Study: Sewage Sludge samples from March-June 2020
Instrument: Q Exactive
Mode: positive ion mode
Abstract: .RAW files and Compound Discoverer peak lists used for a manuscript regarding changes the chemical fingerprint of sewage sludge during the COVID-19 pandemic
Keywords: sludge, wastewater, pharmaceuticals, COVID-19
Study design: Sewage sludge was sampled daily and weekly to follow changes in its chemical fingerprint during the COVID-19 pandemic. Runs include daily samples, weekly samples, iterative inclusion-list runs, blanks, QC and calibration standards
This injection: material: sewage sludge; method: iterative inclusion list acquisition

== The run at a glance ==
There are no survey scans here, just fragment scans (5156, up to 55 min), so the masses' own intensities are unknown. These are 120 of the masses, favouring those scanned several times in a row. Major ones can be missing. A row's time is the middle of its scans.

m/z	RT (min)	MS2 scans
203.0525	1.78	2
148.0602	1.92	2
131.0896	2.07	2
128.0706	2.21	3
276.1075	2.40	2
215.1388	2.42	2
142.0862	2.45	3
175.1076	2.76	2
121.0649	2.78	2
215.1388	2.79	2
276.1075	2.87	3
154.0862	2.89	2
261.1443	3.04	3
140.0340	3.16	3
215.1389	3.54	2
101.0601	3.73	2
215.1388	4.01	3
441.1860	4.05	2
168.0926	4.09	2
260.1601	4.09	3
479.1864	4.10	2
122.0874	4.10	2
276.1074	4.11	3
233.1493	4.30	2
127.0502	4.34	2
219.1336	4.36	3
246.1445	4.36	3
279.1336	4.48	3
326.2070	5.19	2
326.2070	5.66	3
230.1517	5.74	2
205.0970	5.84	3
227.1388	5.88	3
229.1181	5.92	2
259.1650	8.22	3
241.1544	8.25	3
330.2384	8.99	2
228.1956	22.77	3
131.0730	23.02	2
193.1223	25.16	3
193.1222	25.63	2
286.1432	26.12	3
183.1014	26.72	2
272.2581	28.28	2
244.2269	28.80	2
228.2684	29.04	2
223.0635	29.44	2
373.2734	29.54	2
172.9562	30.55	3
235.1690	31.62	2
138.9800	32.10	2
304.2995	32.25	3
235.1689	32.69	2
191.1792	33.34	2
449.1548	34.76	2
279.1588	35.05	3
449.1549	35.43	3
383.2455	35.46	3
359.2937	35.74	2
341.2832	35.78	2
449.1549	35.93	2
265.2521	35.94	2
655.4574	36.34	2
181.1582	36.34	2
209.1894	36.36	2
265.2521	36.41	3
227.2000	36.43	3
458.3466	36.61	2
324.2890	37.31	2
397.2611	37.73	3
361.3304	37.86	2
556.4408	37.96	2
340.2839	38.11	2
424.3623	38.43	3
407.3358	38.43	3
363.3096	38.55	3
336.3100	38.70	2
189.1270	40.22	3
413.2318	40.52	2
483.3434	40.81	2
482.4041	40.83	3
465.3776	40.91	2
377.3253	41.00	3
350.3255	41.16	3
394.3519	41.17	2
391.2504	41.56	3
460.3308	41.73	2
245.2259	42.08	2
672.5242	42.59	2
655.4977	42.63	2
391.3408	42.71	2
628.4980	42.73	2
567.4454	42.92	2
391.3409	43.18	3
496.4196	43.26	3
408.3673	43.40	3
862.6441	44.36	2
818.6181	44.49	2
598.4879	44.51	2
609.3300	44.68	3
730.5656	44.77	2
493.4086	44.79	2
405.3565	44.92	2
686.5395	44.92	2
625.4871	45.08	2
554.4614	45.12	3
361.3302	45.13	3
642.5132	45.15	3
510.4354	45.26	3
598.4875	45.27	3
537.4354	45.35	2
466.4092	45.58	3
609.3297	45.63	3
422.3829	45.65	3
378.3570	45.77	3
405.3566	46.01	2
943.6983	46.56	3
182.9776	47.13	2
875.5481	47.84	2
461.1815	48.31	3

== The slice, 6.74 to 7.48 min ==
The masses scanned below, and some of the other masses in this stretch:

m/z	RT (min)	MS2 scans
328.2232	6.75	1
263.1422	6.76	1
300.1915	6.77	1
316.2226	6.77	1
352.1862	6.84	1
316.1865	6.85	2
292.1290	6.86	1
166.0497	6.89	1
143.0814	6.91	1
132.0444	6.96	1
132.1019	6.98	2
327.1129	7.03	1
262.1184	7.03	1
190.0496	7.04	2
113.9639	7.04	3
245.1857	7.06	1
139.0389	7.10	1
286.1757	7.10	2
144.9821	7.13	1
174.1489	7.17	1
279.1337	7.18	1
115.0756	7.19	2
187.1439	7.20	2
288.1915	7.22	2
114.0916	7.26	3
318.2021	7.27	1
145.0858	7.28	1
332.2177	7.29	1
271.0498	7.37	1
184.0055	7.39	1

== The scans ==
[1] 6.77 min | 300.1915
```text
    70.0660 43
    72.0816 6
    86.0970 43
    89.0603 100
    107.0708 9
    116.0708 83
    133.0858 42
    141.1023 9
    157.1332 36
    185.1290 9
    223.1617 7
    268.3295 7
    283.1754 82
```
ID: Ion C14H26N3O4+, likely [M+H]+ of C14H25N3O4; structure open. Estimated probability 0.98.
Fragment ions:
70.0660: C4H8N+
72.0816: C4H10N+
86.0970: C5H12N+
107.0708: C4H11O3+
116.0708: C5H10NO2+
141.1023: C7H13N2O+
157.1332: C8H17N2O+
185.1290: C9H17N2O2+
Candidates for C14H25N3O4 [M+H]+, with the chance of each:
Ala-Ile-Pro, CCC(C)C(NC(=O)C(C)N)C(=O)N1CCCC1C(=O)O 0.07
Leu-Ala-Pro, CC(C)CC(N)C(=O)NC(C)C(=O)N1CCCC1C(=O)O 0.07
Ala-Leu-Pro, CC(C)CC(NC(=O)C(C)N)C(=O)N1CCCC1C(=O)O 0.03
Ile-Ala-Pro, CCC(C)C(N)C(=O)NC(C)C(=O)N1CCCC1C(=O)O 0.03
something else 0.80

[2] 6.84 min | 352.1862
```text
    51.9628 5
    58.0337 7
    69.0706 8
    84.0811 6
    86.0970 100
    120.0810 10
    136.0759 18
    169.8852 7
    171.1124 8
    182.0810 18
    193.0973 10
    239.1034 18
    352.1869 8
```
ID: Ion C17H26N3O5+, likely [M+H]+ of C17H25N3O5; structure open. Estimated probability 0.97. Likely class: Polypeptides.
Fragment ions:
69.0706: C5H9+
84.0811: C5H10N+
86.0970: C5H12N+
120.0810: C8H10N+
136.0759: C8H10NO+
171.1124: C8H15N2O2+
182.0810: C9H12NO3+
193.0973: C10H13N2O2+
239.1034: C11H15N2O4+
352.1869: C17H26N3O5+ precursor
Candidates for C17H25N3O5 [M+H]+, with the chance of each:
Ile-Gly-Tyr, CCC(C)C(N)C(=O)NCC(=O)NC(Cc1ccc(O)cc1)C(=O)O 0.47
Gly-Leu-Tyr, CC(C)CC(NC(=O)CN)C(=O)NC(Cc1ccc(O)cc1)C(=O)O 0.05
Leu-Gly-Tyr, CC(C)CC(N)C(=O)NCC(=O)NC(Cc1ccc(O)cc1)C(=O)O 0.03
something else 0.45

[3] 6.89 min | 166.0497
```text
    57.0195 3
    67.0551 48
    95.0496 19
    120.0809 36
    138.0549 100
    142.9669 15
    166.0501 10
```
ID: The ion is C8H8NO3+. Estimated probability 0.99.
Fragment ions:
67.0551: C5H7+ loss of C3HNO3
95.0496: C6H7O+ loss of C2HNO2
138.0549: C7H8NO2+ loss of CO
166.0501: C8H8NO3+ precursor

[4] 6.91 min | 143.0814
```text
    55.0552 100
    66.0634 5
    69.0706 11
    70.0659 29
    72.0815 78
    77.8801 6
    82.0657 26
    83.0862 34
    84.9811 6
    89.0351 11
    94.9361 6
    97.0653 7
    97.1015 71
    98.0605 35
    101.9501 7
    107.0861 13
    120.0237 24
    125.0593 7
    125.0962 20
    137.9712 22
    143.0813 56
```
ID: The ion is C6H11N2O2+. Estimated probability 0.98.
Fragment ions:
55.0552: C4H7+ loss of C2H4N2O2
69.0706: C5H9+ loss of CH2N2O2
70.0659: C4H8N+ loss of C2H3NO2
72.0815: C4H10N+ loss of C2HNO2
82.0657: C5H8N+ loss of CH3NO2
89.0351: C2H5N2O2+ loss of C4H6
98.0605: C5H8NO+ loss of CH3NO
143.0813: C6H11N2O2+ precursor

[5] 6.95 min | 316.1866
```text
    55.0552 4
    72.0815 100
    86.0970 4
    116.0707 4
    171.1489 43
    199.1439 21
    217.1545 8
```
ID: Ion C14H26N3O5+, likely [M+H]+ of C14H25N3O5; structure open. Estimated probability 0.95.
Fragment ions:
72.0815: C4H10N+
86.0970: C5H12N+
116.0707: C5H10NO2+
171.1489: C9H19N2O+
199.1439: C10H19N2O2+
217.1545: C10H21N2O3+ loss of C4H5NO2

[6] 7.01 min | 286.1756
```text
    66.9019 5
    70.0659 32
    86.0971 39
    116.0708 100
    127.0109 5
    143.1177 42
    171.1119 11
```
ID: [M+H]+ of C13H23N3O4; a weak lead is Ala-Val-Pro, CC(N)C(=O)NC(C(=O)N1CCCC1C(=O)O)C(C)C or something close to it. Estimated probability 0.50. Likely class: Carboxylic acids and derivatives.
Fragment ions:
70.0659: C4H8N+
86.0971: C5H12N+
116.0708: C5H10NO2+
143.1177: C7H15N2O+

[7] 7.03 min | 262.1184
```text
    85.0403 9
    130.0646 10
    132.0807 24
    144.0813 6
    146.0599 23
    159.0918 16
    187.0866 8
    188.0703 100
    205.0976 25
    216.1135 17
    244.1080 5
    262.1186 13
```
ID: [M+H]+ of C13H15N3O3; a weak lead is Glycyl-tryptophan, NCC(=O)NC(Cc1c[nH]c2ccccc12)C(=O)O or something close to it. Estimated probability 0.68. Likely class: Carboxylic acids and derivatives.
Fragment ions:
85.0403: C3H5N2O+
130.0646: C9H8N+
132.0807: C9H10N+
144.0813: C10H10N+
146.0599: C9H8NO+
159.0918: C10H11N2+
187.0866: C11H11N2O+ loss of C2H5NO2
188.0703: C11H10NO2+ loss of C2H6N2O
205.0976: C11H13N2O2+ loss of C2H3NO
216.1135: C12H14N3O+ loss of CH2O2
244.1080: C13H14N3O2+ loss of H2O
262.1186: C13H16N3O3+ precursor

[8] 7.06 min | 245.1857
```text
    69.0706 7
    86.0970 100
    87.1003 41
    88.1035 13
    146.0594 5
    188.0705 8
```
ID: Ion C12H25N2O3+, likely [M+H]+ of C12H24N2O3; structure open. Estimated probability 0.99.
Fragment ions:
69.0706: C5H9+
86.0970: C5H12N+

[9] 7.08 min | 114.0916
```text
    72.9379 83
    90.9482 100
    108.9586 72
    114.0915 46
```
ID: Tentative composition C6H12NO+. Much of the strong signal is not assigned to this ion.

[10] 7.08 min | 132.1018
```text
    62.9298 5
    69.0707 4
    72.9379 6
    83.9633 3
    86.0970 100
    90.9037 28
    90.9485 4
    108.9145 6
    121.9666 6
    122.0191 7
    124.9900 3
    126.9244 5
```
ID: [M+H]+ of C6H13NO2; a weak lead is Leucine, CC(C)CC(N)C(=O)O or something close to it. Estimated probability 0.57.
Fragment ions:
69.0707: C5H9+ loss of CH5NO2
86.0970: C5H12N+ loss of CH2O2

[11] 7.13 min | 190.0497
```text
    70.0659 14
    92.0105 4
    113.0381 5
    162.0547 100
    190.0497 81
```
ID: Ion C10H8NO3+, likely [M+H]+ of C10H7NO3; structure open. Estimated probability 0.88.
Fragment ions:
113.0381: C9H5+ loss of CH3NO3
162.0547: C9H8NO2+ loss of CO
190.0497: C10H8NO3+ precursor
Candidates for C10H7NO3 [M+H]+, with the chance of each:
Kynurenic acid, O=C(O)c1cc(=O)c2ccccc2[nH]1 0.44
(8-hydroxyquinolin-2-yl) formate, O=COc1ccc2cccc(O)c2n1 0.10
8-hydroxy-2-quinolinecarboxylic acid, O=C(O)c1ccc2cccc(O)c2n1 0.05
something else 0.41

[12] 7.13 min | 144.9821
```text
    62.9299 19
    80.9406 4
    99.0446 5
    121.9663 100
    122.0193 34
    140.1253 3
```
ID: Likely inorganic or metal-containing ion. Estimated probability 0.80.

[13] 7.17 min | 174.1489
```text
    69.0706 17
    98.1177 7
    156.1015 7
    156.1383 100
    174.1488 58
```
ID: Ion C9H20NO2+, likely [M+H]+ of C9H19NO2; structure open. Estimated probability 0.86.
Fragment ions:
69.0706: C5H9+
156.1383: C9H18NO+ loss of H2O
174.1488: C9H20NO2+ precursor

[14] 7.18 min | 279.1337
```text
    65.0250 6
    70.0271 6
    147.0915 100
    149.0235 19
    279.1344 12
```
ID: Ion C14H19N2O4+, likely [M+H]+ of C14H18N2O4; structure open. Estimated probability 0.81.
Fragment ions:
147.0915: C9H11N2+
149.0235: C8H5O3+
279.1344: C14H19N2O4+ precursor
Candidates for C14H18N2O4 [M+H]+, with the chance of each:
alpha-ribazole, Cc1cc2ncn(C3OC(CO)C(O)C3O)c2cc1C 0.47
Cc1cccc2c1nc(C)n2C1OC(CO)C(O)C1O 0.04
something else 0.49

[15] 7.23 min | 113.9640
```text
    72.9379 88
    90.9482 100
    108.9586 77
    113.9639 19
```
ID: Likely iron adduct ion: FeC2H4NO+. Estimated probability 0.97.

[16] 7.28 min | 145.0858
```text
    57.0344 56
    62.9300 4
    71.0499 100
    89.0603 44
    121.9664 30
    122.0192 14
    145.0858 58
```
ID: The ion is C7H13O3+. Estimated probability 1.00.
Fragment ions:
57.0344: C3H5O+ loss of C4H8O2
71.0499: C4H7O+ loss of C3H6O2
89.0603: C4H9O2+ loss of C3H4O
145.0858: C7H13O3+ precursor

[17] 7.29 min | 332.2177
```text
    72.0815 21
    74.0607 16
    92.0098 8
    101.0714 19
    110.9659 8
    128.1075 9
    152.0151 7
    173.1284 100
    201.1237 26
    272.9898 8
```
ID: Ion C15H30N3O5+, likely [M+H]+ of C15H29N3O5; structure open. Estimated probability 0.98.
Fragment ions:
72.0815: C4H10N+
74.0607: C3H8NO+
101.0714: C4H9N2O+
128.1075: C7H14NO+
173.1284: C8H17N2O2+
201.1237: C9H17N2O3+
Candidates for C15H29N3O5 [M+H]+, with the chance of each:
Thr-Val-Leu, CC(C)CC(NC(=O)C(NC(=O)C(N)C(C)O)C(C)C)C(=O)O 0.21
Thr-Val-Ile, CCC(C)C(NC(=O)C(NC(=O)C(N)C(C)O)C(C)C)C(=O)O 0.09
something else 0.70

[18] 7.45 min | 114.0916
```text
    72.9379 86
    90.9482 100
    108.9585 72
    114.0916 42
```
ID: Tentative composition C6H12NO+. Much of the strong signal is not assigned to this ion.

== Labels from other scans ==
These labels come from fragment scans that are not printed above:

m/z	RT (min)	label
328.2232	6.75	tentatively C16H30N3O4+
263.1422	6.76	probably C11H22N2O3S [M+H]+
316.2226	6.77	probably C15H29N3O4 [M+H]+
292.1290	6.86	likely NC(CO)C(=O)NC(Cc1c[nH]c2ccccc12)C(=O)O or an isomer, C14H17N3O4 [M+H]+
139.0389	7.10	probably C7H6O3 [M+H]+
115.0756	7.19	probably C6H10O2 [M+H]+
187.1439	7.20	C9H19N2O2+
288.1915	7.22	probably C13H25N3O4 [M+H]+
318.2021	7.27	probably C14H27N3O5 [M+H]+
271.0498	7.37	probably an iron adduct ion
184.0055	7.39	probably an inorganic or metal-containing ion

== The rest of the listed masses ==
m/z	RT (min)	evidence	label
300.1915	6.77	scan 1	probably C14H25N3O4 [M+H]+
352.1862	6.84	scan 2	probably C17H25N3O5 [M+H]+
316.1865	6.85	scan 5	probably C14H25N3O5 [M+H]+
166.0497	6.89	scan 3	C8H8NO3+
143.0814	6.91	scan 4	C6H11N2O2+
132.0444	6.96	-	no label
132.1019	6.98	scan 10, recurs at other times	tentatively Leucine or an isomer, C6H13NO2 [M+H]+ (perhaps background, or a peak's tail)
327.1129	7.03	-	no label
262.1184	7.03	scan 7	tentatively Glycyl-tryptophan or an isomer, C13H15N3O3 [M+H]+
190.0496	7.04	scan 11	probably C10H7NO3 [M+H]+
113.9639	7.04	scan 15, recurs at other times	probably an iron adduct ion (perhaps background, or a peak's tail)
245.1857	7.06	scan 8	probably C12H24N2O3 [M+H]+
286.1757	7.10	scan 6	tentatively Ala-Val-Pro or an isomer, C13H23N3O4 [M+H]+
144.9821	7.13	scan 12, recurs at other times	probably an inorganic or metal-containing ion (perhaps background, or a peak's tail)
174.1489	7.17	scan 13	probably C9H19NO2 [M+H]+
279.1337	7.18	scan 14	probably C14H18N2O4 [M+H]+
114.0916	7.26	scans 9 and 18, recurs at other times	tentatively C6H12NO+ (the spectrum may be mixed) (perhaps background, or a peak's tail)
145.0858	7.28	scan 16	C7H13O3+
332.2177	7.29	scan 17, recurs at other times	probably C15H29N3O5 [M+H]+ (perhaps background, or a peak's tail)